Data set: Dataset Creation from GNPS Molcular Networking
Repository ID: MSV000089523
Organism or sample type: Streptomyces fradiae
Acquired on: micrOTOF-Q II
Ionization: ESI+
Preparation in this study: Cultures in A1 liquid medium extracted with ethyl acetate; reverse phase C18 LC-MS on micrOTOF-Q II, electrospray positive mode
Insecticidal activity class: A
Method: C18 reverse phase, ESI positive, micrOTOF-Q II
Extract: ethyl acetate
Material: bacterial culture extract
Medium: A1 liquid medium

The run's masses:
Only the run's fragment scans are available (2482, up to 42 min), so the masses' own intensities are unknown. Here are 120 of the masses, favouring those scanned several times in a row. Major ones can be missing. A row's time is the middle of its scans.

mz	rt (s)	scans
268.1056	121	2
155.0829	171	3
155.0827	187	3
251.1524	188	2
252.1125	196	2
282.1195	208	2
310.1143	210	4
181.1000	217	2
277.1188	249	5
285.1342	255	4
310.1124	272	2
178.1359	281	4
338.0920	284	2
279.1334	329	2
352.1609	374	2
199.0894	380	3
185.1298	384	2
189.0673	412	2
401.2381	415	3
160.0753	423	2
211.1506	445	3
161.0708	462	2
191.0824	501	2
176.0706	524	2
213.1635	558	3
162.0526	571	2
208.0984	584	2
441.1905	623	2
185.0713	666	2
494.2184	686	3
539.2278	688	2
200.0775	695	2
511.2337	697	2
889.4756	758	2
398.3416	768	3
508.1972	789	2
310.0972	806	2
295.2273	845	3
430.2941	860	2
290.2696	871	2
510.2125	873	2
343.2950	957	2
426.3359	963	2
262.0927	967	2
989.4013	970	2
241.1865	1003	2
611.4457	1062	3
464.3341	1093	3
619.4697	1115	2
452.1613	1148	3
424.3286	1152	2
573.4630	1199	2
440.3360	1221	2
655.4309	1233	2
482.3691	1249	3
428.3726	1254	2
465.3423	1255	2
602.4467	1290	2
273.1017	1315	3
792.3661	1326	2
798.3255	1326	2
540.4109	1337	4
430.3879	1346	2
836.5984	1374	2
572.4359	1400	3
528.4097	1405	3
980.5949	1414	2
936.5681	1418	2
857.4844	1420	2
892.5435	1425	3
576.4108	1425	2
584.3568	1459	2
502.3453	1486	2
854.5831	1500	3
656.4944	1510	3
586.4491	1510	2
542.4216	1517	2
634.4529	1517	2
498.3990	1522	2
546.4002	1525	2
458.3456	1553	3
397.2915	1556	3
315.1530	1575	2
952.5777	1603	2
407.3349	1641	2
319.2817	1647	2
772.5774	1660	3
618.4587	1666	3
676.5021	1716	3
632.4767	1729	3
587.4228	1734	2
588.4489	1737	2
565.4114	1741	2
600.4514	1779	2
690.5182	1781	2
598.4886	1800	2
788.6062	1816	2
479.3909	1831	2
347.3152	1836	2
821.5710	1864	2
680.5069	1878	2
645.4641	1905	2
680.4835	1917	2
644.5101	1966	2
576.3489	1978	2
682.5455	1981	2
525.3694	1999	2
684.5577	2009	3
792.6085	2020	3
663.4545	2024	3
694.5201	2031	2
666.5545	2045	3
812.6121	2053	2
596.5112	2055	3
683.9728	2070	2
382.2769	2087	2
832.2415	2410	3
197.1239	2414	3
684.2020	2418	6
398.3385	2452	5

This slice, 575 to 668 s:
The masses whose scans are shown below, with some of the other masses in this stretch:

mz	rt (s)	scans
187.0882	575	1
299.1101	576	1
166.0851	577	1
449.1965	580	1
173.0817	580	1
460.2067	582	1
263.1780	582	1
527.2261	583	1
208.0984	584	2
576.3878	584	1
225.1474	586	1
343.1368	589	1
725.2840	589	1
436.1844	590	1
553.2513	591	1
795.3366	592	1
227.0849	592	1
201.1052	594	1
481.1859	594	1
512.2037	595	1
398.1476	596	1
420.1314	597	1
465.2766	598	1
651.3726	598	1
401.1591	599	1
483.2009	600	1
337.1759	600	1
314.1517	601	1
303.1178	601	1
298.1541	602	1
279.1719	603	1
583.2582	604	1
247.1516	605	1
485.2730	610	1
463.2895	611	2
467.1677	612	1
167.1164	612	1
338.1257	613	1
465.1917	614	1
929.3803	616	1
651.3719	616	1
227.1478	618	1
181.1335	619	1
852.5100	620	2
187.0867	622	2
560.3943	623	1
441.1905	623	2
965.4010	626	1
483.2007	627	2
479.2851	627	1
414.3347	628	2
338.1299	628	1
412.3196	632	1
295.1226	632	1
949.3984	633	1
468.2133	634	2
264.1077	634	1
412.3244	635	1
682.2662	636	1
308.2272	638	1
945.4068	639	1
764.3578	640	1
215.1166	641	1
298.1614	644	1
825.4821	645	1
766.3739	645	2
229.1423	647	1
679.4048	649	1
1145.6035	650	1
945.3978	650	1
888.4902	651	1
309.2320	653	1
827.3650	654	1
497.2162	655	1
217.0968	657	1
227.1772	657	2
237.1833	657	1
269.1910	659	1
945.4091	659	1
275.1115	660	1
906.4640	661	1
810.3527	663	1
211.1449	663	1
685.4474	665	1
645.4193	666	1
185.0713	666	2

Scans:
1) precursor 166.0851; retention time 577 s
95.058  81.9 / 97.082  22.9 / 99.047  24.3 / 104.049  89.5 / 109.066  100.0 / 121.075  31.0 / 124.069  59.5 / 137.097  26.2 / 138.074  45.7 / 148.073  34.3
Tentative composition C9H12NO2+. Some main peaks are unassigned, so the spectrum may be mixed.

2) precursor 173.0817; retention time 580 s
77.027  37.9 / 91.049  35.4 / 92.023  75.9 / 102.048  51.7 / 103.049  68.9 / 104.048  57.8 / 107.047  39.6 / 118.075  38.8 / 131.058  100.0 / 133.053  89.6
Tentative composition C9H9N4+. Some main peaks are unassigned, so the spectrum may be mixed.

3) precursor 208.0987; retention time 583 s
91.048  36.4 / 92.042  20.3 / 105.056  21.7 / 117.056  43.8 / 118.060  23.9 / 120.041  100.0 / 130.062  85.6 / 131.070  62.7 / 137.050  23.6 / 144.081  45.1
Tentative composition C11H14NO3+. Some main peaks are unassigned, so the spectrum may be mixed.

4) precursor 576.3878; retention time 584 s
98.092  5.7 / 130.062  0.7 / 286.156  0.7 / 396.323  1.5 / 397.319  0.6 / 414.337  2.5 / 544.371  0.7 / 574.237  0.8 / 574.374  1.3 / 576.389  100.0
The ion is C33H54NO7+.

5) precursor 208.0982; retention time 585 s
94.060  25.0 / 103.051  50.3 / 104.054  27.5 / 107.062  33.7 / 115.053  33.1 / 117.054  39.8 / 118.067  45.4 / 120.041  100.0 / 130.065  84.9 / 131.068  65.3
Tentative composition C11H14NO3+. Some main peaks are unassigned, so the spectrum may be mixed.

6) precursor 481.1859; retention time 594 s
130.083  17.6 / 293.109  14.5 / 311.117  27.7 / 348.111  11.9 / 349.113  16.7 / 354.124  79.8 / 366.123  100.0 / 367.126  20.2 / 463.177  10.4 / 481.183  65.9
Ranked ion formulas (unconfirmed): C28H25N4O4+ 0.11.

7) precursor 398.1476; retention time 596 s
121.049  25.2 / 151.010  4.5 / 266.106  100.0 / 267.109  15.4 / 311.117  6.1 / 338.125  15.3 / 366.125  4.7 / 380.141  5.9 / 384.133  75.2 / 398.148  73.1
Likely formula C16H23N5O5S ([M+H]+, ion C16H24N5O5S+). Class: Purine nucleosides. A better scan would help confirm this.
Peak formulas, by exact mass:
- 398.148 C16H24N5O5S+ (precursor)
- 384.133 C15H22N5O5S+ (loss of CH2)
- 380.141 C16H22N5O4S+ (loss of H2O)
- 366.125 C15H20N5O4S+ (loss of CH4O)
- 338.125 C14H20N5O3S+ (loss of C2H4O2)
- 311.117 C13H19N4O3S+ (loss of C3H5NO2)
- 266.106 C11H16N5OS+ (loss of C5H8O4)
Candidates for C16H23N5O5S [M+H]+, with the chance of each:
- 2-Methylthioribosyl-trans-zeatin, CSc1nc(NCC=C(C)CO)c2ncn(C3OC(CO)C(O)C3O)c2n1: 11%
- CSc1nc(NC(O)C=C(C)C)c2ncn(C3OC(CO)C(O)C3O)c2n1: 8%
- not listed: 81%

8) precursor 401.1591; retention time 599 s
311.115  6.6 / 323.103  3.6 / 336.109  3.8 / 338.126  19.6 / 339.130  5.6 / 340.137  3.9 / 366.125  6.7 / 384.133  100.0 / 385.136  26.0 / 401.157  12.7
Tentative composition C23H21N4O3+.
Peak formulas, by exact mass:
- 401.157 C23H21N4O3+ (precursor)
- 384.133 C23H18N3O3+ (loss of NH3)
- 366.125 C23H16N3O2+ (loss of H2O + NH3)
- 338.126 C22H16N3O+ (loss of CH5NO2)

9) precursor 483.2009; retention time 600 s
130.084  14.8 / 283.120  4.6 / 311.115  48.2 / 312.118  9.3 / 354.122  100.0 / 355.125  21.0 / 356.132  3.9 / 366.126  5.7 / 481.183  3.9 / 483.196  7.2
Likely 7-Hydroxystaurosporine, CNC1CC2OC(C)(C1OC)n1c3ccccc3c3c4c(c5c6ccccc6n2c5c31)C(=O)NC4O or a close isomer (C28H26N4O4, [M+H]+). Class: Indoles and derivatives.
Peak formulas, by exact mass:
- 483.196 C28H27N4O4+ (precursor)
- 366.126 C23H16N3O2+ (loss of C5H11NO2)

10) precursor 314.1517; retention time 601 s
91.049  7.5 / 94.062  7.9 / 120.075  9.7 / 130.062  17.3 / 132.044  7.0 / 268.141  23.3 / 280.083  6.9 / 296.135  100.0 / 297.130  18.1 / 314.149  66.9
Ranked ion formulas (unconfirmed): C17H20N3O3+ 0.18.

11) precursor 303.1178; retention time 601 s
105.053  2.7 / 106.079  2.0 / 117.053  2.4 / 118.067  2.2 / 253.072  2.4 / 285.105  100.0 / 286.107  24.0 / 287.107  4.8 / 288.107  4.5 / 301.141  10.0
Ranked ion formulas (unconfirmed): C12H19N2O7+ 0.76. If right, neutral C12H18N2O7, [M+H]+. Neutral losses: H2O to 285.105.

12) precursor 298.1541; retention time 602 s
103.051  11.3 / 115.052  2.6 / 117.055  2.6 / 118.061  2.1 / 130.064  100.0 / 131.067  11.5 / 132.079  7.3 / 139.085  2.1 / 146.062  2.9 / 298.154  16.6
Ranked ion formulas (unconfirmed): C17H20N3O2+ 0.73. If right, neutral C17H19N3O2, [M+H]+. Under C17H20N3O2+: peaks explained: 132.079 C9H10N+, 130.064 C9H8N+, 103.051 C3H7N2O2+.

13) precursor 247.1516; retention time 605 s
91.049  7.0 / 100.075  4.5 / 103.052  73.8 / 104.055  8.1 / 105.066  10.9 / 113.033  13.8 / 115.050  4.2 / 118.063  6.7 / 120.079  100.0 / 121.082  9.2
Ranked ion formulas (unconfirmed): C12H23O5+ 0.10.

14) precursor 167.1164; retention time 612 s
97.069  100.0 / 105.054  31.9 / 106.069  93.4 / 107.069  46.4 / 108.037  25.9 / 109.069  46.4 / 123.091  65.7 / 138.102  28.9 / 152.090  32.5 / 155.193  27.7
No confident match or formula.

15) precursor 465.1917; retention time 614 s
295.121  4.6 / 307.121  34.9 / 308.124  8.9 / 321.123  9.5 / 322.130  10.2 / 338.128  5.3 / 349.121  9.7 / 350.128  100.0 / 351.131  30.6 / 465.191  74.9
Reads as metal adduct ion.

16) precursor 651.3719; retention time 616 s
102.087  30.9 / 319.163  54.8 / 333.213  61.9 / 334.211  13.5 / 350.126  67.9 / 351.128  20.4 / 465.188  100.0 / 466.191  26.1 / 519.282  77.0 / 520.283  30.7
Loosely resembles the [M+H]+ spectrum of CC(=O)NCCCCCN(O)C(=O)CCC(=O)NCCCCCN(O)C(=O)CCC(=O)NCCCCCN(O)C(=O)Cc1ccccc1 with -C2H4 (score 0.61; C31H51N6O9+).

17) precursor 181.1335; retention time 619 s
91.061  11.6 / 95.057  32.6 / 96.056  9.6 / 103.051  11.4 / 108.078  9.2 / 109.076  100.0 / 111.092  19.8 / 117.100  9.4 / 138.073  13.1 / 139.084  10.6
Likely formula C10H16N2O ([M+H]+, ion C10H17N2O+).
Peak formulas, by exact mass:
- 139.084 C7H11N2O+ (loss of C3H6)
- 111.092 C6H11N2+ (loss of C4H6O)
- 109.076 C6H9N2+ (loss of C4H8O)
Candidates for C10H16N2O [M+H]+, with the chance of each:
- 5-Isobutyl-3-methoxy-2-methylpyrazine, COc1nc(CC(C)C)cnc1C: 8%
- 2-(2,5-dimethylpyrazol-3-yl)-3-methylbutanal, Cc1cc(C(C=O)C(C)C)n(C)n1: 6%
- 2-methoxy-5-methyl-3-(2-methylpropyl)pyrazine, COc1ncc(C)nc1CC(C)C: 5%
- not listed: 81%

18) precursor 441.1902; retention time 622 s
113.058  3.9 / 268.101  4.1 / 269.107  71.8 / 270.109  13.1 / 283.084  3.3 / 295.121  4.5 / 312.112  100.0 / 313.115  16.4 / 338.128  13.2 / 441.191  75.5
Not annotated.

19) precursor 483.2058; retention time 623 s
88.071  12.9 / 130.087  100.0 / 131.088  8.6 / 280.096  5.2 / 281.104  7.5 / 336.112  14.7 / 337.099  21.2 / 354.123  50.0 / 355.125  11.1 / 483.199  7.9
[M+H]+ of C28H26N4O4; a weak lead is 7-Hydroxystaurosporine, CNC1CC2OC(C)(C1OC)n1c3ccccc3c3c4c(c5c6ccccc6n2c5c31)C(=O)NC4O or something close to it. Class: Indoles and derivatives.
Peak formulas, by exact mass:
- 483.199 C28H27N4O4+ (precursor)
- 336.112 C22H14N3O+ (loss of C6H13NO3)
- 280.096 C17H14NO3+
- 130.087 C6H12NO2+
Candidates for C28H26N4O4 [M+H]+, with the chance of each:
- 7-Hydroxystaurosporine, CNC1CC2OC(C)(C1OC)n1c3ccccc3c3c4c(c5c6ccccc6n2c5c31)C(=O)NC4O: 19%
- 5'-Hydroxy-staurosporine, CNC1C(O)C2OC(C)(C1OC)n1c3ccccc3c3c4c(c5c6ccccc6n2c5c31)C(=O)NC4: 8%
- CNC1CC2OC(C)(C1CO)n1c3ccccc3c3c4c(c5c6ccccc6n2c5c31)C(=O)NC4O: 3%
- CNC1CC2OC(C)(C1OC)n1c3ccc(O)cc3c3c4c(c5c6ccccc6n2c5c31)C(=O)NC4: 3%
- not listed: 67%

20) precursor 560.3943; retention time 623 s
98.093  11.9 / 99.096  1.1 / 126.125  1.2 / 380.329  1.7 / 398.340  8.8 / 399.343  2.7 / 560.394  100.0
Tentative composition C33H54NO6+.

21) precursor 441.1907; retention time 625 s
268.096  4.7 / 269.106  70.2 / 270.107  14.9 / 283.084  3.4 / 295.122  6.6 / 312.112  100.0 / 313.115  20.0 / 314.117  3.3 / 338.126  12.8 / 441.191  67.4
Unknown.

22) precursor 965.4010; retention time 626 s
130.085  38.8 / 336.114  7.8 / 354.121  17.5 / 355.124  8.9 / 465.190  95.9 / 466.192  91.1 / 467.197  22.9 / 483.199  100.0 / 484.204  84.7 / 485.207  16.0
Tentative composition C56H53N8O8+. Class: Indoles and derivatives. Another ion of the same compound would help confirm this.
Peak formulas, by exact mass:
- 130.085 C6H12NO2+

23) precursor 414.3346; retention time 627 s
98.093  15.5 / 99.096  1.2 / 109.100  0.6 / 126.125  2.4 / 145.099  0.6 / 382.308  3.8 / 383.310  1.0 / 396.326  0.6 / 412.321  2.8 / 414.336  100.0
Likely formula C27H43NO2 ([M+H]+, ion C27H44NO2+).

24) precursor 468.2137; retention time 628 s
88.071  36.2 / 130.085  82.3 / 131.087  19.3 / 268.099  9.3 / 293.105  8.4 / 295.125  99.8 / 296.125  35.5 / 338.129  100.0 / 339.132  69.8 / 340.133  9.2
Ranked ion formulas (unconfirmed): C25H30N3O6+ 0.22.

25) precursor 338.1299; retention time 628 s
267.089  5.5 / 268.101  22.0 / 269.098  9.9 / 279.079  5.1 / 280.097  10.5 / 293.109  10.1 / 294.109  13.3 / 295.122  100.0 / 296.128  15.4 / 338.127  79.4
Tentative composition C19H17FN3O2+.
Peak formulas, by exact mass:
- 338.127 C19H17FN3O2+ (precursor)
- 295.122 C18H16FN2O+ (loss of HNCO)
- 293.109 C18H14FN2O+ (loss of CH3NO)
- 279.079 C18H12FO2+ (loss of CH5N3)
- 269.098 C17H14FO2+ (loss of C2H3N3)

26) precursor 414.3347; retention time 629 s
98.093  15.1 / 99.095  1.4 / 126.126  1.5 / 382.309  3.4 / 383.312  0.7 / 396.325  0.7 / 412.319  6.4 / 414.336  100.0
Likely formula C27H43NO2 ([M+H]+, ion C27H44NO2+).

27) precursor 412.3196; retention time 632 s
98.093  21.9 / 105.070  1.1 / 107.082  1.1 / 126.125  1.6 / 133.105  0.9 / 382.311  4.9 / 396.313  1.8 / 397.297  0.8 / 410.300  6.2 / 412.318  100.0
The ion is C27H42NO2+.

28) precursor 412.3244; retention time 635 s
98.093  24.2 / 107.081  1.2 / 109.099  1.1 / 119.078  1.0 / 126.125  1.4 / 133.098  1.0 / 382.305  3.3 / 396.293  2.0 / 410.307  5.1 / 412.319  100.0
The ion is C27H42NO2+. A better scan would help confirm this.

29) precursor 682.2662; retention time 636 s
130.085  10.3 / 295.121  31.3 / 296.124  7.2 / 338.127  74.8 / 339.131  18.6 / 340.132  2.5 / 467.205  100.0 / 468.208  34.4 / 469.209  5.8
Ranked ion formulas (unconfirmed): C39H40NO10+ 0.13.

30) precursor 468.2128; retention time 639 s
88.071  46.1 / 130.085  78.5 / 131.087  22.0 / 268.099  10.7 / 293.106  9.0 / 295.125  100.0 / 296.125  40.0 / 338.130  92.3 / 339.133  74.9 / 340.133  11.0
Ranked ion formulas (unconfirmed): C25H30N3O6+ 0.18.

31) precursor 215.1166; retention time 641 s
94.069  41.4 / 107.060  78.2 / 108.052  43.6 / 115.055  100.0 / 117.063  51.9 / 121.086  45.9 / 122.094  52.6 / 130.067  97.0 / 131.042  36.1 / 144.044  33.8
Unassigned.

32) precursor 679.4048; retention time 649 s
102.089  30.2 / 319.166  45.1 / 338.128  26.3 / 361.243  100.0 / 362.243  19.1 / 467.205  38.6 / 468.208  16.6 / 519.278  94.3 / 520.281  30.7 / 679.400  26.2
The ion is C33H55N6O9+. Class: Benzene and substituted derivatives.
Peak formulas, by exact mass:
- 679.400 C33H55N6O9+ (precursor)
- 467.205 C22H31N2O9+

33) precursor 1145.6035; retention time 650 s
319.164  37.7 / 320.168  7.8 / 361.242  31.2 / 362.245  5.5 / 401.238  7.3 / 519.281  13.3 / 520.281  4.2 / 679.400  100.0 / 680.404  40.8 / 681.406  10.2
[M+H]+ of C59H88N2O20; a weak lead is efrotomycin, CC=CC=CC1OC(O)(C(CC)C(=O)NCC=CC=C(C)C(OC)C(C)C2OC(C=CC=CC=C(C)C(=O)c3c(O)ccn(C)c3=O)C(O)C2O)C(O)C(OC2OC(C)C(OC3OC(C)C(OC)C(O)C3OC)C(OC)C2O)C1(C)C or something close to it.

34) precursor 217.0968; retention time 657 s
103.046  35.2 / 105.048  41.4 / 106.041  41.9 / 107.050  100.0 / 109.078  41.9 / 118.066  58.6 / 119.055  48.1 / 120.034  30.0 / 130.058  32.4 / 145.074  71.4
Ranked ion formulas (unconfirmed): C12H13N2O2+ 0.48.

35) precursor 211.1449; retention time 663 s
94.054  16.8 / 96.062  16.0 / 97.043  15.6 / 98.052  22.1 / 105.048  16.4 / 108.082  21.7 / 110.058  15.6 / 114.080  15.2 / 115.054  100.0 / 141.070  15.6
Ranked ion formulas (unconfirmed): C11H19N2O2+ 0.15. By mass alone: 108.082 C7H10N+.

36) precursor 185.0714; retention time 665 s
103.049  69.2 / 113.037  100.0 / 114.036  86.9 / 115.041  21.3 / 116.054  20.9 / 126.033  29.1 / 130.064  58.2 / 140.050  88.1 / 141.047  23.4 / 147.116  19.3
Tentative composition C11H9N2O+.

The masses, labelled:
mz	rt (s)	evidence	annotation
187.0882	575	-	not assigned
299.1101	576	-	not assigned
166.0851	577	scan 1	tentatively C9H12NO2+ (the spectrum may be mixed)
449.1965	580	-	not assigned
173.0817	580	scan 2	tentatively C9H9N4+ (the spectrum may be mixed)
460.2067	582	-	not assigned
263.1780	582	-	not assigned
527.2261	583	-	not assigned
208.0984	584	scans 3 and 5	tentatively C11H14NO3+ (the spectrum may be mixed)
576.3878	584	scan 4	probably C33H54NO7+
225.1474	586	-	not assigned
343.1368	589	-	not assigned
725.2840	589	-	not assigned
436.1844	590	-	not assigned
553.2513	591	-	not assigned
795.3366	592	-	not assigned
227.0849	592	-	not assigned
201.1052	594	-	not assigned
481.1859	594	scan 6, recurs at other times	not assigned (perhaps background, or a peak's tail)
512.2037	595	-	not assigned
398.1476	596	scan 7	probably C16H23N5O5S [M+H]+
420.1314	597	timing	probably [M+Na]+ of the molecule that gives 398.1476 (C16H23N5O5S)
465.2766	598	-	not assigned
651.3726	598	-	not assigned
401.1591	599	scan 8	tentatively C23H21N4O3+
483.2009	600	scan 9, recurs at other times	likely 7-Hydroxystaurosporine or an isomer, C28H26N4O4 [M+H]+ (perhaps background, or a peak's tail)
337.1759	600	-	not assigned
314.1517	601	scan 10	not assigned
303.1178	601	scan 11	not assigned
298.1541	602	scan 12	not assigned
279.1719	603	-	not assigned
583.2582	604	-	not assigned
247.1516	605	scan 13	not assigned
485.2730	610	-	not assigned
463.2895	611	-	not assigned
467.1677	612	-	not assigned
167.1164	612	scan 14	not assigned
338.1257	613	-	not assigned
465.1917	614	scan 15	probably a metal adduct ion
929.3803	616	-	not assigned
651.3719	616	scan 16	not assigned
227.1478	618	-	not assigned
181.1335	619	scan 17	probably C10H16N2O [M+H]+
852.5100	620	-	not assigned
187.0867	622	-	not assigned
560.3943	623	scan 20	tentatively C33H54NO6+
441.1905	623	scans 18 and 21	not assigned
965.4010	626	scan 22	tentatively C56H53N8O8+
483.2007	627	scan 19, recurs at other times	tentatively 7-Hydroxystaurosporine or an isomer, C28H26N4O4 [M+H]+ (perhaps background, or a peak's tail)
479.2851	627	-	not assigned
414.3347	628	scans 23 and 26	probably C27H43NO2 [M+H]+
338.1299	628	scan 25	tentatively C19H17FN3O2+
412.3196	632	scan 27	probably C27H42NO2+
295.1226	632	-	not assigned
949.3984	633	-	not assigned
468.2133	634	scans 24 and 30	not assigned
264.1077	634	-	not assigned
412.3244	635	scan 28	probably C27H42NO2+
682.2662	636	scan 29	not assigned
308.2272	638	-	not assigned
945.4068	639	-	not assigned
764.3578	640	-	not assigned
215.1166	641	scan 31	not assigned
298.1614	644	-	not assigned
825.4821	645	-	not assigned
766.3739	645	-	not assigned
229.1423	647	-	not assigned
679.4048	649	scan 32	C33H55N6O9+
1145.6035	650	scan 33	tentatively efrotomycin or an isomer, C59H88N2O20 [M+H]+
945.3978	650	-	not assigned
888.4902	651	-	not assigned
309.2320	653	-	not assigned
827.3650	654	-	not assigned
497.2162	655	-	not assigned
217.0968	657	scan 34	not assigned
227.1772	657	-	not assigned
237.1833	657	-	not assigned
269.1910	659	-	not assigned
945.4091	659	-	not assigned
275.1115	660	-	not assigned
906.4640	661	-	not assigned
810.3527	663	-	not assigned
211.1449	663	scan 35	not assigned
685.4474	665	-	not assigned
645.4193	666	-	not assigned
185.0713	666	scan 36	tentatively C11H9N2O+

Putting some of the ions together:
- At 596 s, 2 masses probably come from one molecule, C16H23N5O5S: 398.1476 [M+H]+ and 420.1314 [M+Na]+.